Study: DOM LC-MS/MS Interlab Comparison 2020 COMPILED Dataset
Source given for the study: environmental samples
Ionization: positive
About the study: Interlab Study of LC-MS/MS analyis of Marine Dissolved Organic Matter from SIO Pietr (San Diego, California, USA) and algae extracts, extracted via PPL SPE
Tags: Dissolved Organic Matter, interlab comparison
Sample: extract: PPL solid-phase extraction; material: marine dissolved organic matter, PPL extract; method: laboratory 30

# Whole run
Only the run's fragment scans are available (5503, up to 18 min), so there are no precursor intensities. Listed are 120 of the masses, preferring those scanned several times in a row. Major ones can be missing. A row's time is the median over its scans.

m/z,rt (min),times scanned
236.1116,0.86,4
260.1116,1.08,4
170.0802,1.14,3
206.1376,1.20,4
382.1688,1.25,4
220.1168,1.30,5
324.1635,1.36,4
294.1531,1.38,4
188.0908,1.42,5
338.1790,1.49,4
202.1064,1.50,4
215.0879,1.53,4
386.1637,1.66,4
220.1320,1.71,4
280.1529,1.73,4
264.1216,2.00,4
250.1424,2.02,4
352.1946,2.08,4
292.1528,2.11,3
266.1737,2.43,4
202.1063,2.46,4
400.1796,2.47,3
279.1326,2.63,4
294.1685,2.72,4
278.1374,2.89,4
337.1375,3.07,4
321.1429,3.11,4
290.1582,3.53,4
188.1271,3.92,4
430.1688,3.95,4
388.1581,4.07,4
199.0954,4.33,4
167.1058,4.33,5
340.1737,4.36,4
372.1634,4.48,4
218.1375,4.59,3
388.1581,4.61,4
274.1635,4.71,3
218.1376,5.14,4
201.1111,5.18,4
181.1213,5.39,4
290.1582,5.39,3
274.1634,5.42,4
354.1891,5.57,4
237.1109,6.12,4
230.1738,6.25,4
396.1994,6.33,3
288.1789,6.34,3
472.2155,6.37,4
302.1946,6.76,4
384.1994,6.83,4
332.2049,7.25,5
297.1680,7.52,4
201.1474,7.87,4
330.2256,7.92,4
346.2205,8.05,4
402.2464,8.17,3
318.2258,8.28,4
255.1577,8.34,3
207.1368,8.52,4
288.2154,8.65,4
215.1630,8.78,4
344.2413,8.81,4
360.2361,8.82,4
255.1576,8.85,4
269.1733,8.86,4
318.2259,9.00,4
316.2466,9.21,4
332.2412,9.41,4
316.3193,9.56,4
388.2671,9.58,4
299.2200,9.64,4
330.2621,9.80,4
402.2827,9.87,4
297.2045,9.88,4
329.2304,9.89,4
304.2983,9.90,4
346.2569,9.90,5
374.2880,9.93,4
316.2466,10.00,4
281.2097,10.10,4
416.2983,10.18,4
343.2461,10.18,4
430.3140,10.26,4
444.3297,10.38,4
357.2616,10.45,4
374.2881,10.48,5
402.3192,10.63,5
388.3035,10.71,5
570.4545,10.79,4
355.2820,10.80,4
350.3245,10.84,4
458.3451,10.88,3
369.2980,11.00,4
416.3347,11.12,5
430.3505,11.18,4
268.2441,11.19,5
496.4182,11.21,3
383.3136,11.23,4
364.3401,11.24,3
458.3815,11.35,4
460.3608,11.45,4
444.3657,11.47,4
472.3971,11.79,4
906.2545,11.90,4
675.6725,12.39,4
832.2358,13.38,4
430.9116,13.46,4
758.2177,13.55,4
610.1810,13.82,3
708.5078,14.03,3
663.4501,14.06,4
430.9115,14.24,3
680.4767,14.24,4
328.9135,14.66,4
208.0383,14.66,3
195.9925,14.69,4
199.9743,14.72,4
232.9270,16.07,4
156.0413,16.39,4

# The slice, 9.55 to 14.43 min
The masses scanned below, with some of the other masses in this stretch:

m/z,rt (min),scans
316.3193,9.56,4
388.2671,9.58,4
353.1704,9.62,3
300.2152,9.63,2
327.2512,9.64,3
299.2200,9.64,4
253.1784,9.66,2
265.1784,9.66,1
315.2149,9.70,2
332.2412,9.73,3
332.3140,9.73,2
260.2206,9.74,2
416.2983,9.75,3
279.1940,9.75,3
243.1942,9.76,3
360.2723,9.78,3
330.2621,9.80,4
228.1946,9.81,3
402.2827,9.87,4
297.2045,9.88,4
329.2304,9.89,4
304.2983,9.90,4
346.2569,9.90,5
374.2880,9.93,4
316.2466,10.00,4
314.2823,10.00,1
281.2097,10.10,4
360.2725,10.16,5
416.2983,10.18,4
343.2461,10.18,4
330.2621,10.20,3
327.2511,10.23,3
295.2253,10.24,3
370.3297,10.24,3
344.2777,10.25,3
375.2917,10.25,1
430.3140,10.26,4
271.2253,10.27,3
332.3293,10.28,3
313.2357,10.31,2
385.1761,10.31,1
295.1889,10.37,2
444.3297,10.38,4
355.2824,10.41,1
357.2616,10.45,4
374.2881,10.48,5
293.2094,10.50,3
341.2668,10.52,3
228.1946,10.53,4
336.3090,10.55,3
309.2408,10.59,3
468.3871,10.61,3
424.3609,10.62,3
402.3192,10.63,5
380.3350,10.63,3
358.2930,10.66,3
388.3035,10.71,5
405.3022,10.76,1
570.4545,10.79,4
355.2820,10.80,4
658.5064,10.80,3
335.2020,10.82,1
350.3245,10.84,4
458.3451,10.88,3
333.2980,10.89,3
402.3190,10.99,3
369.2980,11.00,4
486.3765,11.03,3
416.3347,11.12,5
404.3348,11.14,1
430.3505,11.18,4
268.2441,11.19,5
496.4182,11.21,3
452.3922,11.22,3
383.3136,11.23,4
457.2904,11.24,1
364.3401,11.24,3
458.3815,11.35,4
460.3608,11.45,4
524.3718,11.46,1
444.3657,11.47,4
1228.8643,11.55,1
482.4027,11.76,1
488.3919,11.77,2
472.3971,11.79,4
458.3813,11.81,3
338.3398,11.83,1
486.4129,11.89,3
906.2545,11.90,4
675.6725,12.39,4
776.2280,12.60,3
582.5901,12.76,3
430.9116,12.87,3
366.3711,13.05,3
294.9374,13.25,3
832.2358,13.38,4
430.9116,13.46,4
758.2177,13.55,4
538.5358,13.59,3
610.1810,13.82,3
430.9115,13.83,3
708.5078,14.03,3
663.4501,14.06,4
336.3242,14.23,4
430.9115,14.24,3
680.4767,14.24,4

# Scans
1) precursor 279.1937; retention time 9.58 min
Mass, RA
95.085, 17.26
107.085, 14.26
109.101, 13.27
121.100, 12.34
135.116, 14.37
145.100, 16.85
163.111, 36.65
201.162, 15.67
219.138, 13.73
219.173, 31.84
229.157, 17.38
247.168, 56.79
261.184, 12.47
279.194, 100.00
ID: The ion is C17H27O3+. Possibly formed in the source.
Annotated peaks: 279.194 C17H27O3+ (precursor); 261.184 C17H25O2+ (H2O lost); 247.168 C16H23O2+ (CH4O lost); 229.157 C16H21O+; 219.173 C15H23O+ (C2H4O2 lost); 219.138 C14H19O2+ (C3H8O lost); 201.162 C15H21+ (C2H6O3 lost); 163.111 C11H15O+; 145.100 C11H13+; 135.116 C10H15+; 121.100 C9H13+; 109.101 C8H13+; 107.085 C8H11+; 95.085 C7H11+

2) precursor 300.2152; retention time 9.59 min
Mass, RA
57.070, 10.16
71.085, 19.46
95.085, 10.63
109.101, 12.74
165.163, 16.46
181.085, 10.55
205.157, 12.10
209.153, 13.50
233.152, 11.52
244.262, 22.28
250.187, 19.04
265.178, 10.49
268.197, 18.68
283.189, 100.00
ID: The ion is C16H30NO4+.
Annotated peaks: 283.189 C16H27O4+ (NH3 lost); 265.178 C16H25O3+ (H2O + NH3 lost); 233.152 C15H21O2+; 209.153 C13H21O2+ (C3H9NO2 lost); 205.157 C14H21O+; 165.163 C12H21+; 109.101 C8H13+; 95.085 C7H11+; 71.085 C5H11+; 57.070 C4H9+

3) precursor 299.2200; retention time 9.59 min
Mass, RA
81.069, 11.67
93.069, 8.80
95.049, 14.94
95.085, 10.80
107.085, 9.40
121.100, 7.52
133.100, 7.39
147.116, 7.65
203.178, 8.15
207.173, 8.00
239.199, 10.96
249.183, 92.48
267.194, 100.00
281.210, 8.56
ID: C17H31O4+; most likely C17H30O4 as [M+H]+. No structure assigned.
Annotated peaks: 281.210 C17H29O3+ (H2O lost); 267.194 C16H27O3+ (CH4O lost); 249.183 C16H25O2+; 239.199 C15H27O2+ (C2H4O2 lost); 207.173 C14H23O+ (C3H8O3 lost); 203.178 C15H23+; 147.116 C11H15+; 133.100 C10H13+; 121.100 C9H13+; 107.085 C8H11+; 95.085 C7H11+; 95.049 C6H7O+; 93.069 C7H9+; 81.069 C6H9+

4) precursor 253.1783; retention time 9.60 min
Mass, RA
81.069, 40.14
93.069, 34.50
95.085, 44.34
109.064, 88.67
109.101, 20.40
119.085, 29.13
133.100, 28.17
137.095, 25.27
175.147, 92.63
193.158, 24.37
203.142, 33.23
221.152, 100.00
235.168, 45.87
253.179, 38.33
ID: C15H25O3+; most likely C15H24O3 as [M+H]+. No structure assigned.
Annotated peaks: 253.179 C15H25O3+ (precursor); 235.168 C15H23O2+ (H2O lost); 221.152 C14H21O2+ (CH4O lost); 203.142 C14H19O+; 193.158 C13H21O+ (C2H4O2 lost); 175.147 C13H19+ (C2H6O3 lost); 137.095 C9H13O+; 133.100 C10H13+; 119.085 C9H11+; 109.101 C8H13+; 109.064 C7H9O+; 95.085 C7H11+; 93.069 C7H9+; 81.069 C6H9+

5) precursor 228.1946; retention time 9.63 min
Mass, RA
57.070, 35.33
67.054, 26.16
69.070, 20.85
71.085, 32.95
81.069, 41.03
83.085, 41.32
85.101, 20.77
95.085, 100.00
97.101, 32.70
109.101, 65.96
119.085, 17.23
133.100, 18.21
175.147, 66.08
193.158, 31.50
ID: The ion is C13H26NO2+. Likely class: Fatty Acyls.
Annotated peaks: 193.158 C13H21O+ (H2O + NH3 lost); 175.147 C13H19+ (2 H2O + NH3 lost); 133.100 C10H13+; 119.085 C9H11+; 109.101 C8H13+; 97.101 C7H13+; 95.085 C7H11+; 85.101 C6H13+; 83.085 C6H11+; 81.069 C6H9+; 71.085 C5H11+; 69.070 C5H9+; 67.054 C5H7+; 57.070 C4H9+

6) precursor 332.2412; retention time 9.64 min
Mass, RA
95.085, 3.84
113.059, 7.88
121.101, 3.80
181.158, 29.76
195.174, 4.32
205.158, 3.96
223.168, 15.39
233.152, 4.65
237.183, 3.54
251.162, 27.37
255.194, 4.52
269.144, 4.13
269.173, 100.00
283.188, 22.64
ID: C17H34NO5+; most likely C17H30O5 as [M+NH4]+. No structure assigned.
Annotated peaks: 283.188 C16H27O4+; 269.173 C15H25O4+; 255.194 C15H27O3+ (C2H7NO2 lost); 251.162 C15H23O3+; 233.152 C15H21O2+; 223.168 C14H23O2+; 195.174 C13H23O+; 181.158 C12H21O+; 113.059 C6H9O2+

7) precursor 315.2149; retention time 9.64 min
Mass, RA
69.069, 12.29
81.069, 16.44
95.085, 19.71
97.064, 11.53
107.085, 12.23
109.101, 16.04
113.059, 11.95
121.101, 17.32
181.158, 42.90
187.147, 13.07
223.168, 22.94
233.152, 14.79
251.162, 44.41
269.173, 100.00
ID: Elutes with scan 6, and together they fit one molecule, C17H30O5, as [M+NH4]+ there and [M+H]+ here. That would make the ion C17H31O5+.
Annotated peaks: 269.173 C15H25O4+ (C2H6O lost); 251.162 C15H23O3+; 233.152 C15H21O2+; 223.168 C14H23O2+ (C3H8O3 lost); 187.147 C14H19+; 181.158 C12H21O+; 121.101 C9H13+; 113.059 C6H9O2+; 109.101 C8H13+; 107.085 C8H11+; 97.064 C6H9O+; 95.085 C7H11+; 81.069 C6H9+; 69.069 C5H9+

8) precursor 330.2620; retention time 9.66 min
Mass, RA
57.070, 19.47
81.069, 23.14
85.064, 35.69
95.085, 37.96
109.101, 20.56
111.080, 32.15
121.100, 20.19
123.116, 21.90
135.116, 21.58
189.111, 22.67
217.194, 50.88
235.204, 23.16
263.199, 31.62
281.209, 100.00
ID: The ion is C18H36NO4+.
Annotated peaks: 281.209 C17H29O3+; 263.199 C17H27O2+; 235.204 C16H27O+; 217.194 C16H25+; 189.111 C9H17O4+; 135.116 C10H15+; 123.116 C9H15+; 121.100 C9H13+; 111.080 C7H11O+; 109.101 C8H13+; 95.085 C7H11+; 85.064 C5H9O+; 81.069 C6H9+; 57.070 C4H9+

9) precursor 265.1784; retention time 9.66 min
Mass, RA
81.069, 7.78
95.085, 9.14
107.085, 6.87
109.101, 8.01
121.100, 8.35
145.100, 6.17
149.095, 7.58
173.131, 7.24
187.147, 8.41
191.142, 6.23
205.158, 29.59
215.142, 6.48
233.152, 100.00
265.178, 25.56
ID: Level 3: related to the [M+H]+ ion of 9a-hydroxy-3,4a,5-trimethyl-5,6,7,8,8a,9-hexahydro-4H-benzo[f][1]benzofuran-2-one, CC1=C2CC3(C)C(C)CCCC3CC2(O)OC1=O, with +CH2 (+14.0157 Da). So [M+H]+ of C16H24O3. The formula is firmer than the structure.
Annotated peaks: 265.178 C16H25O3+ (precursor); 233.152 C15H21O2+ (CH4O lost); 215.142 C15H19O+; 205.158 C14H21O+ (C2H4O2 lost); 187.147 C14H19+ (C2H6O3 lost); 173.131 C13H17+ (C3H8O3 lost); 149.095 C10H13O+; 145.100 C11H13+; 121.100 C9H13+; 109.101 C8H13+; 107.085 C8H11+; 95.085 C7H11+; 81.069 C6H9+

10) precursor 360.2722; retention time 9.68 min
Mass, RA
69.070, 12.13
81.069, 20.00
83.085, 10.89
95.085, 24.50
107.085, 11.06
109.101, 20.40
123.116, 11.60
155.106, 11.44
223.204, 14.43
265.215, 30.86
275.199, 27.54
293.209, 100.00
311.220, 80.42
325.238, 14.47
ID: C19H38NO5+; most likely C19H34O5 as [M+NH4]+. No structure assigned.
Annotated peaks: 311.220 C18H31O4+; 293.209 C18H29O3+; 275.199 C18H27O2+; 265.215 C17H29O2+; 223.204 C15H27O+; 155.106 C9H15O2+; 123.116 C9H15+; 109.101 C8H13+; 107.085 C8H11+; 95.085 C7H11+; 83.085 C6H11+; 81.069 C6H9+; 69.070 C5H9+

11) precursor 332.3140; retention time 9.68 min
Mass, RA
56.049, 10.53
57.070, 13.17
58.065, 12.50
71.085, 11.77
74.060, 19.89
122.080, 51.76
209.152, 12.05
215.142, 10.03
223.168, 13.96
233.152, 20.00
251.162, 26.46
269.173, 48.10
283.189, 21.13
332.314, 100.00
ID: Low-mass fragments fit 122.080 C4H12NO3+, 74.060 C3H8NO+, 71.085 C5H11+, 58.065 C3H8N+, 57.070 C4H9+, 56.049 C3H6N+.

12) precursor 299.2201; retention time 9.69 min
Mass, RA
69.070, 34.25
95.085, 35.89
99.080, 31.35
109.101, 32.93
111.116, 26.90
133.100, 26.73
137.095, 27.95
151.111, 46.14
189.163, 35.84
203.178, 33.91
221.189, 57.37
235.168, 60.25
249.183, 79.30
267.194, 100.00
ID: C17H31O4+; most likely C17H30O4 as [M+H]+. No structure assigned.
Possible structures for C17H30O4 [M+H]+ (probability): COC(=O)C=CCCCCCCCCCCCC(=O)OC (in silico), p=0.12; not listed, p=0.88
Annotated peaks: 267.194 C16H27O3+ (CH4O lost); 249.183 C16H25O2+; 235.168 C15H23O2+; 221.189 C15H25O+ (C2H6O3 lost); 203.178 C15H23+; 189.163 C14H21+; 151.111 C10H15O+; 137.095 C9H13O+; 133.100 C10H13+; 111.116 C8H15+; 109.101 C8H13+; 99.080 C6H11O+; 95.085 C7H11+; 69.070 C5H9+

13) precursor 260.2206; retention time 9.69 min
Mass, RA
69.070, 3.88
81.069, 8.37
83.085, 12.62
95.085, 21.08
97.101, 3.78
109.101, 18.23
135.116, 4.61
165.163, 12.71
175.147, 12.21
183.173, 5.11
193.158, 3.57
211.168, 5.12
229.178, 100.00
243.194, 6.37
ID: C14H30NO3+; most likely C14H26O3 as [M+NH4]+. No structure assigned. Likely class: Fatty Acyls.
Annotated peaks: 243.194 C14H27O3+ (NH3 lost); 229.178 C13H25O3+ (CH5N lost); 211.168 C13H23O2+; 183.173 C12H23O+ (C2H7NO2 lost); 175.147 C13H19+; 165.163 C12H21+; 135.116 C10H15+; 109.101 C8H13+; 95.085 C7H11+; 83.085 C6H11+; 81.069 C6H9+

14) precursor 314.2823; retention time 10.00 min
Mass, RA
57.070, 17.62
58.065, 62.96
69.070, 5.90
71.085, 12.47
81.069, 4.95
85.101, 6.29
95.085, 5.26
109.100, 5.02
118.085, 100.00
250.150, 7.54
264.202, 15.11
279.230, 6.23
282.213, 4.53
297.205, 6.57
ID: Low-mass fragments fit 109.100 C8H13+, 95.085 C7H11+, 85.101 C6H13+, 71.085 C5H11+, 69.070 C5H9+, 58.065 C3H8N+, 57.070 C4H9+.

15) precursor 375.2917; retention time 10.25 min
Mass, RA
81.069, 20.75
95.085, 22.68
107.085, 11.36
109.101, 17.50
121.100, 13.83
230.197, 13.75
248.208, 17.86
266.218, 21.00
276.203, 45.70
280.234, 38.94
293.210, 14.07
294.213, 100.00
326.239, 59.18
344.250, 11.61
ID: The ion is C20H40NO5+. What was isolated is the M+1 isotope of that ion.

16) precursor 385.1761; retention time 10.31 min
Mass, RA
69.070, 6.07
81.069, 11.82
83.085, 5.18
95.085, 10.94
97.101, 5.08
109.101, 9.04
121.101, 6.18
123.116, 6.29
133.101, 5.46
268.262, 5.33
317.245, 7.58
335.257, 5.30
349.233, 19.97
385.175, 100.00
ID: Low-mass fragments fit 133.101 C10H13+, 123.116 C9H15+, 121.101 C9H13+, 109.101 C8H13+, 97.101 C7H13+, 95.085 C7H11+, 83.085 C6H11+, 81.069 C6H9+, 69.070 C5H9+.

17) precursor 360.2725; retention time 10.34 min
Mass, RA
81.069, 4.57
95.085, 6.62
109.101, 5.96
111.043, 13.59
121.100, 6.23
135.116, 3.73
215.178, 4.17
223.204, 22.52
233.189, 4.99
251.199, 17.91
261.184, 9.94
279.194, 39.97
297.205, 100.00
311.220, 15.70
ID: C19H38NO5+; most likely C19H34O5 as [M+NH4]+. No structure assigned.
Annotated peaks: 311.220 C18H31O4+; 297.205 C17H29O4+; 279.194 C17H27O3+; 261.184 C17H25O2+; 251.199 C16H27O2+; 233.189 C16H25O+; 223.204 C15H27O+; 215.178 C16H23+; 121.100 C9H13+; 111.043 C6H7O2+; 109.101 C8H13+; 95.085 C7H11+; 81.069 C6H9+

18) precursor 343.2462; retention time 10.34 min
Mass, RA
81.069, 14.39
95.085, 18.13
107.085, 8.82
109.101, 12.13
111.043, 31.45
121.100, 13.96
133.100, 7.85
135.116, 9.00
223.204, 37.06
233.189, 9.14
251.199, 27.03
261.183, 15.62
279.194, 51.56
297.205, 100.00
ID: C19H35O5+; most likely C19H34O5 as [M+H]+. No structure assigned. Likely class: Fatty Acyls.
Annotated peaks: 297.205 C17H29O4+ (C2H6O lost); 279.194 C17H27O3+; 261.183 C17H25O2+; 251.199 C16H27O2+ (C3H8O3 lost); 233.189 C16H25O+; 223.204 C15H27O+; 135.116 C10H15+; 133.100 C10H13+; 121.100 C9H13+; 111.043 C6H7O2+; 109.101 C8H13+; 107.085 C8H11+; 95.085 C7H11+; 81.069 C6H9+

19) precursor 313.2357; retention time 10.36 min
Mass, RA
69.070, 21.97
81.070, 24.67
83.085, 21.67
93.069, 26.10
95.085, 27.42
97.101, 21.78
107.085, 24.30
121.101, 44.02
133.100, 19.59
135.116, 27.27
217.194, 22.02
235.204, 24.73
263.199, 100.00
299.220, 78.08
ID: C18H33O4+; most likely C18H32O4 as [M+H]+. No structure assigned.
Annotated peaks: 299.220 C17H31O4+ (CH2 lost); 263.199 C17H27O2+; 235.204 C16H27O+ (C2H6O3 lost); 217.194 C16H25+; 135.116 C10H15+; 133.100 C10H13+; 121.101 C9H13+; 107.085 C8H11+; 97.101 C7H13+; 95.085 C7H11+; 93.069 C7H9+; 83.085 C6H11+; 81.070 C6H9+; 69.070 C5H9+

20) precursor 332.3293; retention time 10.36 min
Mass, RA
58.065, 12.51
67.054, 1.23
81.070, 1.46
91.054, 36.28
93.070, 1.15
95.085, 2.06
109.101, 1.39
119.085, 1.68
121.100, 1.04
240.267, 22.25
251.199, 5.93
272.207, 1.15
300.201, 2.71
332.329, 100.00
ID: [M]+ of C23H42N: Benzyl-dimethyl-tetradecylammonium, CCCCCCCCCCCCCC[N+](C)(C)Cc1ccccc1, or an isomer much like it. Likely class: Benzene and substituted derivatives.
Annotated peaks: 332.329 C23H42N+ (precursor); 240.267 C16H34N+ (C7H8 lost); 119.085 C9H11+; 95.085 C7H11+; 91.054 C7H7+; 81.070 C6H9+; 58.065 C3H8N+

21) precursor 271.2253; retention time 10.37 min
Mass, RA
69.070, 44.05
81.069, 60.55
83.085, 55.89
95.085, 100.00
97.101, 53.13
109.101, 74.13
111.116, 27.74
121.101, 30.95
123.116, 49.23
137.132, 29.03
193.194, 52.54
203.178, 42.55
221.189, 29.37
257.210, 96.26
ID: C16H31O3+; most likely C16H30O3 as [M+H]+. No structure assigned. Likely class: Fatty Acyls.
Annotated peaks: 257.210 C15H29O3+ (CH2 lost); 221.189 C15H25O+; 203.178 C15H23+; 193.194 C14H25+ (C2H6O3 lost); 137.132 C10H17+; 123.116 C9H15+; 121.101 C9H13+; 111.116 C8H15+; 109.101 C8H13+; 97.101 C7H13+; 95.085 C7H11+; 83.085 C6H11+; 81.069 C6H9+; 69.070 C5H9+

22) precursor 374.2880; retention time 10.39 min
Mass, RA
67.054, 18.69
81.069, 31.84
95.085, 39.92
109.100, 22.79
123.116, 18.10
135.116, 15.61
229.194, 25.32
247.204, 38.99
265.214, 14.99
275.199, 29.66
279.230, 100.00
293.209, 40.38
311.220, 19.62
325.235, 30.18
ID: The ion is C20H40NO5+.
Annotated peaks: 325.235 C19H33O4+; 311.220 C18H31O4+; 293.209 C18H29O3+; 279.230 C18H31O2+; 275.199 C18H27O2+; 265.214 C17H29O2+; 247.204 C17H27O+; 229.194 C17H25+; 135.116 C10H15+; 123.116 C9H15+; 109.100 C8H13+; 95.085 C7H11+; 81.069 C6H9+; 67.054 C5H7+

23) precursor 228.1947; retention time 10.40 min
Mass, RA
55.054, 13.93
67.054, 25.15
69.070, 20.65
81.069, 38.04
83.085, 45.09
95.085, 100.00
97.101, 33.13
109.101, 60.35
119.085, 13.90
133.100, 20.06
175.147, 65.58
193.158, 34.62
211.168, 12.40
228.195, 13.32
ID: The ion is C13H26NO2+. Likely class: Fatty Acyls.
Annotated peaks: 228.195 C13H26NO2+ (precursor); 211.168 C13H23O2+ (NH3 lost); 193.158 C13H21O+ (H2O + NH3 lost); 175.147 C13H19+ (2 H2O + NH3 lost); 133.100 C10H13+; 119.085 C9H11+; 109.101 C8H13+; 97.101 C7H13+; 95.085 C7H11+; 83.085 C6H11+; 81.069 C6H9+; 69.070 C5H9+; 67.054 C5H7+; 55.054 C4H7+

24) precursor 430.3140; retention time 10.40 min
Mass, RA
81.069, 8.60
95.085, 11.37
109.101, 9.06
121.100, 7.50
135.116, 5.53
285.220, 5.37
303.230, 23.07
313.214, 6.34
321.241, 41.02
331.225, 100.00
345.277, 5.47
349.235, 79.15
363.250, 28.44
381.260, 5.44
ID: C23H44NO6+; most likely C23H40O6 as [M+NH4]+. No structure assigned.
Annotated peaks: 363.250 C22H35O4+; 349.235 C21H33O4+; 331.225 C21H31O3+; 321.241 C20H33O3+; 313.214 C21H29O2+; 303.230 C20H31O2+; 285.220 C20H29O+; 135.116 C10H15+; 121.100 C9H13+; 109.101 C8H13+; 95.085 C7H11+; 81.069 C6H9+

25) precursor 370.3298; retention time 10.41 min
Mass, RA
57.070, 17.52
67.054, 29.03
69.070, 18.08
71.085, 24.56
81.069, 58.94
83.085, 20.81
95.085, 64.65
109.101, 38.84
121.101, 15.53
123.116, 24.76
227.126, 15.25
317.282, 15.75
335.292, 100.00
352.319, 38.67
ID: The ion is C22H44NO3+.
Annotated peaks: 352.319 C22H42NO2+ (H2O lost); 335.292 C22H39O2+ (H2O + NH3 lost); 317.282 C22H37O+ (2 H2O + NH3 lost); 123.116 C9H15+; 121.101 C9H13+; 109.101 C8H13+; 95.085 C7H11+; 83.085 C6H11+; 81.069 C6H9+; 71.085 C5H11+; 69.070 C5H9+; 67.054 C5H7+; 57.070 C4H9+

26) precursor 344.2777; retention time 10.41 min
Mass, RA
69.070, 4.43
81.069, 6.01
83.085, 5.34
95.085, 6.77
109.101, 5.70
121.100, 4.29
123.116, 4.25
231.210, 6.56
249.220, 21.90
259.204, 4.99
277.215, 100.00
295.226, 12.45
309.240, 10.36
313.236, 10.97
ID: The ion is C19H38NO4+.
Annotated peaks: 313.236 C18H33O4+ (CH5N lost); 309.240 C19H33O3+ (H2O + NH3 lost); 295.226 C18H31O3+; 277.215 C18H29O2+; 259.204 C18H27O+; 249.220 C17H29O+; 231.210 C17H27+; 123.116 C9H15+; 121.100 C9H13+; 109.101 C8H13+; 95.085 C7H11+; 83.085 C6H11+; 81.069 C6H9+; 69.070 C5H9+

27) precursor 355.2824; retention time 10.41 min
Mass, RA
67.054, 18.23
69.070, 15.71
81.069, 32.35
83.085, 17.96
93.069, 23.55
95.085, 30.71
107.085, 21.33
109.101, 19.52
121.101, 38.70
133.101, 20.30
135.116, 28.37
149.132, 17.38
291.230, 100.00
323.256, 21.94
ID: C21H39O4+; most likely C21H38O4 as [M+H]+. No structure assigned.
Annotated peaks: 323.256 C20H35O3+ (CH4O lost); 291.230 C19H31O2+; 149.132 C11H17+; 135.116 C10H15+; 133.101 C10H13+; 121.101 C9H13+; 109.101 C8H13+; 107.085 C8H11+; 95.085 C7H11+; 93.069 C7H9+; 83.085 C6H11+; 81.069 C6H9+; 69.070 C5H9+; 67.054 C5H7+

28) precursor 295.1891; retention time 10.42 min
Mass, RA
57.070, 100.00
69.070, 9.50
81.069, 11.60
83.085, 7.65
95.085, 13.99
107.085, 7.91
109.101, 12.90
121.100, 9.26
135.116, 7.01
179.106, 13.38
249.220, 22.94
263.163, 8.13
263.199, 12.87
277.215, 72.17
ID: The ion is C17H27O4+.
Annotated peaks: 263.163 C16H23O3+ (CH4O lost); 179.106 C11H15O2+; 135.116 C10H15+; 121.100 C9H13+; 109.101 C8H13+; 107.085 C8H11+; 95.085 C7H11+; 83.085 C6H11+; 81.069 C6H9+; 69.070 C5H9+; 57.070 C4H9+

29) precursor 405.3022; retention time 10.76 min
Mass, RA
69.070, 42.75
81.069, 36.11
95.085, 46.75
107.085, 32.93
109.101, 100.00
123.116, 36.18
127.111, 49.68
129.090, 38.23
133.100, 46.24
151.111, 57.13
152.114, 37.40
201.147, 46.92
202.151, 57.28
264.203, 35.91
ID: Low-mass fragments fit 151.111 C10H15O+, 133.100 C10H13+, 129.090 C7H13O2+, 127.111 C8H15O+, 123.116 C9H15+, 109.101 C8H13+, 107.085 C8H11+, 95.085 C7H11+, 81.069 C6H9+, 69.070 C5H9+.

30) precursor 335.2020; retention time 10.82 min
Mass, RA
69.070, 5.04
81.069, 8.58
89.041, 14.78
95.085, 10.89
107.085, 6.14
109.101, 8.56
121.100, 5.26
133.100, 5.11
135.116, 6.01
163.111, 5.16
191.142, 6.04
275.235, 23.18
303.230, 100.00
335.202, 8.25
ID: Low-mass fragments fit 163.111 C11H15O+, 135.116 C10H15+, 133.100 C10H13+, 121.100 C9H13+, 109.101 C8H13+, 107.085 C8H11+, 95.085 C7H11+, 81.069 C6H9+, 69.070 C5H9+. Formula candidates: C20H31O2S+, score 0.46.

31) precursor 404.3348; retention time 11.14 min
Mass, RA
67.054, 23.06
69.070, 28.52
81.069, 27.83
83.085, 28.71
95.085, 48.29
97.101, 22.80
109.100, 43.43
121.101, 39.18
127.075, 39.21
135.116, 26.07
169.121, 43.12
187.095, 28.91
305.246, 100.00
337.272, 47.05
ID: C22H46NO5+; most likely C22H42O5 as [M+NH4]+. No structure assigned.
Annotated peaks: 337.272 C21H37O3+; 305.246 C20H33O2+; 187.095 C9H15O4+; 169.121 C10H17O2+; 135.116 C10H15+; 127.075 C7H11O2+; 121.101 C9H13+; 109.100 C8H13+; 97.101 C7H13+; 95.085 C7H11+; 83.085 C6H11+; 81.069 C6H9+; 69.070 C5H9+; 67.054 C5H7+

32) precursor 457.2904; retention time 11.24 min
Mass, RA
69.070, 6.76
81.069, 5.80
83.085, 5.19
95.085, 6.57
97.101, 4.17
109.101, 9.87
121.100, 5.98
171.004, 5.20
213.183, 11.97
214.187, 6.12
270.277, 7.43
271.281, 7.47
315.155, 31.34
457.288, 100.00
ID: C26H42NaO5+; most likely C26H42O5 as [M+Na]+. No structure assigned. A better scan would help confirm this.
Annotated peaks: 457.288 C26H42NaO5+ (precursor); 315.155 C17H24NaO4+; 213.183 C13H25O2+; 121.100 C9H13+; 109.101 C8H13+; 97.101 C7H13+; 95.085 C7H11+; 83.085 C6H11+; 81.069 C6H9+; 69.070 C5H9+

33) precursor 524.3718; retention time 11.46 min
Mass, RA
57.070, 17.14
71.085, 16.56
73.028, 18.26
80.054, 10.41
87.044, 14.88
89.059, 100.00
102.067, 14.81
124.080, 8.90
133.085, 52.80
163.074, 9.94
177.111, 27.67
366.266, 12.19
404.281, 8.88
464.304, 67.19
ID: Low-mass fragments fit 133.085 C6H13O3+, 89.059 C4H9O2+, 87.044 C4H7O2+, 73.028 C3H5O2+, 71.085 C5H11+, 57.070 C4H9+. Possible markers: 133.085 (polyethylene glycol unit), 89.059 (polyethylene glycol unit).

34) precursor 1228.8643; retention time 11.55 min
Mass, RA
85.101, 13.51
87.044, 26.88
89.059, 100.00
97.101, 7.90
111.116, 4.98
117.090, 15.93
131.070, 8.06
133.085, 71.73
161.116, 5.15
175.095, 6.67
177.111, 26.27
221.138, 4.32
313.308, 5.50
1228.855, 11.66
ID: C60H126NO23+; most likely C60H122O23 as [M+NH4]+. No structure assigned.
Possible structures for C60H122O23 [M+NH4]+ (probability): CCCCCCCCCCCCCCCCOCCOCCOCCOCCOCCOCCOCCOCCOCCOCCOCCOCCOCCOCCOCCOCCOCCOCCOCCOCCOCCOCCO, p=0.34; CCCCCCCCCCCCCCC(C)OCCOCCOCCOCCOCCOCCOCCOCCOCCOCCOCCOCCOCCOCCOCCOCCOCCOCCOCCOCCOCCOCCO (in silico), p=0.03; not listed, p=0.63
Annotated peaks: 1228.855 C60H126NO23+ (precursor); 313.308 C20H41O2+; 221.138 C10H21O5+; 177.111 C8H17O4+; 175.095 C8H15O4+; 161.116 C8H17O3+; 133.085 C6H13O3+; 131.070 C6H11O3+; 117.090 C6H13O2+; 111.116 C8H15+; 97.101 C7H13+; 89.059 C4H9O2+; 87.044 C4H7O2+; 85.101 C6H13+

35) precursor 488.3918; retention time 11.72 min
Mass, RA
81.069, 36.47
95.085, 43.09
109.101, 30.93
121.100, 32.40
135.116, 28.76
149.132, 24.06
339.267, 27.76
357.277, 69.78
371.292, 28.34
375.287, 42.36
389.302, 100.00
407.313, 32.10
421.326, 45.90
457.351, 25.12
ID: C27H54NO6+; most likely C27H50O6 as [M+NH4]+. No structure assigned. Likely class: Fatty Acyls.
Annotated peaks: 457.351 C26H49O6+ (CH5N lost); 407.313 C25H43O4+; 389.302 C25H41O3+; 375.287 C24H39O3+; 371.292 C25H39O2+; 357.277 C24H37O2+; 149.132 C11H17+; 135.116 C10H15+; 121.100 C9H13+; 109.101 C8H13+; 95.085 C7H11+; 81.069 C6H9+

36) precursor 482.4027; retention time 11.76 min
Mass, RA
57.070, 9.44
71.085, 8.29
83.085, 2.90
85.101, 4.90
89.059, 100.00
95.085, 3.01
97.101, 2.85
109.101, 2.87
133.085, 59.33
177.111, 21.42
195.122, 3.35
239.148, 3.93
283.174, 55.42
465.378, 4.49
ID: C25H56NO7+; most likely C25H52O7 as [M+NH4]+. No structure assigned. Likely class: Organooxygen compounds.
Possible structures for C25H52O7 [M+NH4]+ (probability): CCCCCCCCCCCCCOCCOCCOCCOCCOCCOCCO, p=0.28; CCCCCCCCCCCC(C)OCCOCCOCCOCCOCCOCCO (in silico), p=0.06; not listed, p=0.66
Annotated peaks: 283.174 C12H27O7+; 85.101 C6H13+; 71.085 C5H11+; 57.070 C4H9+

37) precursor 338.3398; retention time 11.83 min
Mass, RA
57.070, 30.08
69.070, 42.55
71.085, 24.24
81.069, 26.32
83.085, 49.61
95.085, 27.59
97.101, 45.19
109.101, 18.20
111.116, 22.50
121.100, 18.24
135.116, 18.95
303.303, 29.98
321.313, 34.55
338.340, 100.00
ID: The ion is C22H44NO+. Likely class: Fatty Acyls.
Annotated peaks: 338.340 C22H44NO+ (precursor); 321.313 C22H41O+ (NH3 lost); 303.303 C22H39+ (H2O + NH3 lost); 135.116 C10H15+; 121.100 C9H13+; 111.116 C8H15+; 109.101 C8H13+; 97.101 C7H13+; 95.085 C7H11+; 83.085 C6H11+; 81.069 C6H9+; 71.085 C5H11+; 69.070 C5H9+; 57.070 C4H9+

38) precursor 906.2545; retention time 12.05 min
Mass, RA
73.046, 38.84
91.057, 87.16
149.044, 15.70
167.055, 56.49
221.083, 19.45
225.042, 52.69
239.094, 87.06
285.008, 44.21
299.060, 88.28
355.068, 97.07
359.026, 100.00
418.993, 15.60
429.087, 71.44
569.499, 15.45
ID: Likely siloxane background ion.

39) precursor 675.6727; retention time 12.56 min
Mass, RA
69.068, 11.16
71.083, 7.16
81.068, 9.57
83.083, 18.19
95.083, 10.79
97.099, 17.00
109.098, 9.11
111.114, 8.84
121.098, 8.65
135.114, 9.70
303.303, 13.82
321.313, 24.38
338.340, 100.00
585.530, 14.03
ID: A weak lead: FA 22:1 amide, C22H43NO, [2M+H]+. This ion alone may not settle the call.
Annotated peaks: 338.340 C22H44NO+; 321.313 C22H41O+; 303.303 C22H39+

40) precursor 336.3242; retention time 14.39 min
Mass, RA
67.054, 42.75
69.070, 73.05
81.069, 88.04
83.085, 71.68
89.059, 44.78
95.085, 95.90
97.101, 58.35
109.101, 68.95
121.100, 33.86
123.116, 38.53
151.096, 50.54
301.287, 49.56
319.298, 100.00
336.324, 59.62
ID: A weak lead: FA 22:2 amide, C22H41NO, [M+H]+.
Annotated peaks: 336.324 C22H42NO+ (precursor); 319.298 C22H39O+ (NH3 lost); 301.287 C22H37+ (H2O + NH3 lost); 123.116 C9H15+; 121.100 C9H13+; 109.101 C8H13+; 97.101 C7H13+; 95.085 C7H11+; 83.085 C6H11+; 81.069 C6H9+; 69.070 C5H9+; 67.054 C5H7+

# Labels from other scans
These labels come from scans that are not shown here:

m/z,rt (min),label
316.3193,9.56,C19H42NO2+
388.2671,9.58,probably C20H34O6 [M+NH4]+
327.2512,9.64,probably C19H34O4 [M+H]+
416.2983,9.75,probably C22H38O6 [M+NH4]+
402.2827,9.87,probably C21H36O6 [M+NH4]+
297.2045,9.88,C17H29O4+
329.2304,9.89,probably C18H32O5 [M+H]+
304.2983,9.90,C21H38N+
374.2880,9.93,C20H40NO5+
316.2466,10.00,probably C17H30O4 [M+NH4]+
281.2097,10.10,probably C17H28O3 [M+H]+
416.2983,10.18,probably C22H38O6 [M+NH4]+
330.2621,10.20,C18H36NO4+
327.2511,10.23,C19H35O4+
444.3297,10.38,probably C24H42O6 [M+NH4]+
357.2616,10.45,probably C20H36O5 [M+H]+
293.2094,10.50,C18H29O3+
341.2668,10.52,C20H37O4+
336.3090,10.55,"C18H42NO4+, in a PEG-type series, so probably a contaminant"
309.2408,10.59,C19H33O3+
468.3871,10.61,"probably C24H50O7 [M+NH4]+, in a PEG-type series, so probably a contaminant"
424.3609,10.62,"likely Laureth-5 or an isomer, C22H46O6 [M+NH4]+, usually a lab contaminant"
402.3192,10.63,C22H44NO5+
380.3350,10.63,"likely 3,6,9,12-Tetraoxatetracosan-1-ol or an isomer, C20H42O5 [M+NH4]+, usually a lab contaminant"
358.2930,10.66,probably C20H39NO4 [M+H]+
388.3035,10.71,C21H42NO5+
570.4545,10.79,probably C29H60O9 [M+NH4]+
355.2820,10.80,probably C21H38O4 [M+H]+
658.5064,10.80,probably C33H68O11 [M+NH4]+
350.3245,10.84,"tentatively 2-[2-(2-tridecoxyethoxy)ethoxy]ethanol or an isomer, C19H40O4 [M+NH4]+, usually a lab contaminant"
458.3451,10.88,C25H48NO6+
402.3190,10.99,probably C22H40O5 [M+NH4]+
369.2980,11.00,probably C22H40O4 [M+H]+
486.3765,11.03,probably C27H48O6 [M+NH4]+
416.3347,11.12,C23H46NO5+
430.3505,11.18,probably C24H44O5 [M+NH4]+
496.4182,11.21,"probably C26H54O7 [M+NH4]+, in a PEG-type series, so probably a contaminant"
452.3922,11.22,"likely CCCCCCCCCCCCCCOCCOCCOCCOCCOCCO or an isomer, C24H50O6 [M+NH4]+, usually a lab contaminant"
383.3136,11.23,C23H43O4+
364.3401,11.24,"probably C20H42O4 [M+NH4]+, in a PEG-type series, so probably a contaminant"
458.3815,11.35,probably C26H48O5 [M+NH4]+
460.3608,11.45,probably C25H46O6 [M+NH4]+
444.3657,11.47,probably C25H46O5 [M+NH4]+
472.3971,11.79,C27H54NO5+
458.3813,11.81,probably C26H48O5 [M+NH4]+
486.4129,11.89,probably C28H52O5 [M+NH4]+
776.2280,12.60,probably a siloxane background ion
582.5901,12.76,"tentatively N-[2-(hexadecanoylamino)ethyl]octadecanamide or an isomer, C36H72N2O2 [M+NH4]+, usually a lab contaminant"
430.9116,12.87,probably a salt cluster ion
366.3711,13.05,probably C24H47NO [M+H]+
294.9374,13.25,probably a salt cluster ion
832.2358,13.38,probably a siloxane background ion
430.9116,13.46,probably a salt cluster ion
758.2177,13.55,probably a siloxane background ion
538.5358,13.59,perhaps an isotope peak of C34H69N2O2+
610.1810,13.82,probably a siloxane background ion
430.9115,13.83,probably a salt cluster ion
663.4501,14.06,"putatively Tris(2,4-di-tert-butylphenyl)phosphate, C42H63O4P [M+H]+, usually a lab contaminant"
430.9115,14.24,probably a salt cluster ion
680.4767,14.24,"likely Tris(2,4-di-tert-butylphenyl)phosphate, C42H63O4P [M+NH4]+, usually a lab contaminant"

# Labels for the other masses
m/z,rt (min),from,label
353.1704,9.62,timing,probably [M+K]+ of the molecule that gives 315.2149 (C17H30O5)
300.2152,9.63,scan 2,C16H30NO4+
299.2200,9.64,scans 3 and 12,probably C17H30O4 [M+H]+
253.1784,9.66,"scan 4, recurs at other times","probably C15H24O3 [M+H]+ (perhaps background, or a peak's tail)"
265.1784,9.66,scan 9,probably C16H24O3 [M+H]+
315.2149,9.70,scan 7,probably C17H30O5 [M+H]+
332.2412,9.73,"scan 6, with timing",probably [M+NH4]+ of the molecule that gives 315.2149 (C17H30O5)
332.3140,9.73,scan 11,unassigned
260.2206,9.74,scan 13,probably C14H26O3 [M+NH4]+
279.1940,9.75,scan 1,C17H27O3+
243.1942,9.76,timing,probably [M+H]+ of the molecule that gives 260.2206 (C14H26O3)
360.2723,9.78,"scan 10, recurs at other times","probably C19H34O5 [M+NH4]+ (perhaps background, or a peak's tail)"
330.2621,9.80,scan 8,C18H36NO4+
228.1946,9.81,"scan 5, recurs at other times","C13H26NO2+ (perhaps background, or a peak's tail)"
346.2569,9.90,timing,probably [M+NH4]+ of the molecule that gives 329.2304 (C18H32O5)
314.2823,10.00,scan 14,unassigned
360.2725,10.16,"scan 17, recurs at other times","probably C19H34O5 [M+NH4]+ (perhaps background, or a peak's tail)"
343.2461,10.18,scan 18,probably C19H34O5 [M+H]+
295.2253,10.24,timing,probably [M+H-H2O]+ of the molecule that gives 313.2357 (C18H32O4)
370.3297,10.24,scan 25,C22H44NO3+
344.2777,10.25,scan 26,C19H38NO4+
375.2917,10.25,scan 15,perhaps an isotope peak of C20H40NO5+
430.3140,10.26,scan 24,probably C23H40O6 [M+NH4]+
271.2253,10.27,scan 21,probably C16H30O3 [M+H]+
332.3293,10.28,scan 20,"Benzyl-dimethyl-tetradecylammonium or an isomer, C23H42N [M]+, usually a lab contaminant"
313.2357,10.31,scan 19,probably C18H32O4 [M+H]+
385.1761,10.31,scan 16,unassigned
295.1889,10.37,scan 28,C17H27O4+
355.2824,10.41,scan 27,probably C21H38O4 [M+H]+
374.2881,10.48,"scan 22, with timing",probably [M+NH4]+ of the molecule that gives 357.2616 (C20H36O5)
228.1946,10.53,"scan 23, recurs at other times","C13H26NO2+ (perhaps background, or a peak's tail)"
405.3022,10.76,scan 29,unassigned
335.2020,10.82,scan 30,unassigned
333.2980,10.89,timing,"probably [M+H]+ of the molecule that gives 350.3245 (tentatively 2-[2-(2-tridecoxyethoxy)ethoxy]ethanol or an isomer), usually a lab contaminant"
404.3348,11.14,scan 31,probably C22H42O5 [M+NH4]+
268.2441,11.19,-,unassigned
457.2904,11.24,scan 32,probably C26H42O5 [M+Na]+
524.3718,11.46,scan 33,unassigned
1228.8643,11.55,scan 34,probably C60H122O23 [M+NH4]+
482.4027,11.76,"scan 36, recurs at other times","probably C25H52O7 [M+NH4]+ (perhaps background, or a peak's tail)"
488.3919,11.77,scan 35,probably C27H50O6 [M+NH4]+
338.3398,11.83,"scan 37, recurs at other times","C22H44NO+ (perhaps background, or a peak's tail)"
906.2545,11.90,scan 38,probably a siloxane background ion
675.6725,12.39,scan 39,"tentatively FA 22:1 amide, C22H43NO [2M+H]+, usually a lab contaminant"
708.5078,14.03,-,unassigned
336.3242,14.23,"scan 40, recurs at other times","tentatively FA 22:2 amide, C22H41NO [M+H]+, usually a lab contaminant (perhaps background, or a peak's tail)"

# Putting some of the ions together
- At 9.70 min, 3 masses probably come from one molecule, C17H30O5: 315.2149 [M+H]+, 332.2412 [M+NH4]+ and 353.1704 [M+K]+.
- At 9.74 min, 2 masses probably come from one molecule, C14H26O3: 260.2206 [M+NH4]+ and 243.1942 [M+H]+.
- At 9.89 min, 2 masses probably come from one molecule, C18H32O5: 329.2304 [M+H]+ and 346.2569 [M+NH4]+.
- At 10.31 min, 2 masses probably come from one molecule, C18H32O4: 313.2357 [M+H]+ and 295.2253 [M+H-H2O]+.
- At 10.45 min, 2 masses probably come from one molecule, C20H36O5: 357.2616 [M+H]+ and 374.2881 [M+NH4]+.
- At 10.84 min, 2 masses probably come from one molecule, tentatively 2-[2-(2-tridecoxyethoxy)ethoxy]ethanol or an isomer (C19H40O4), usually a lab contaminant: 350.3245 [M+NH4]+ and 333.2980 [M+H]+.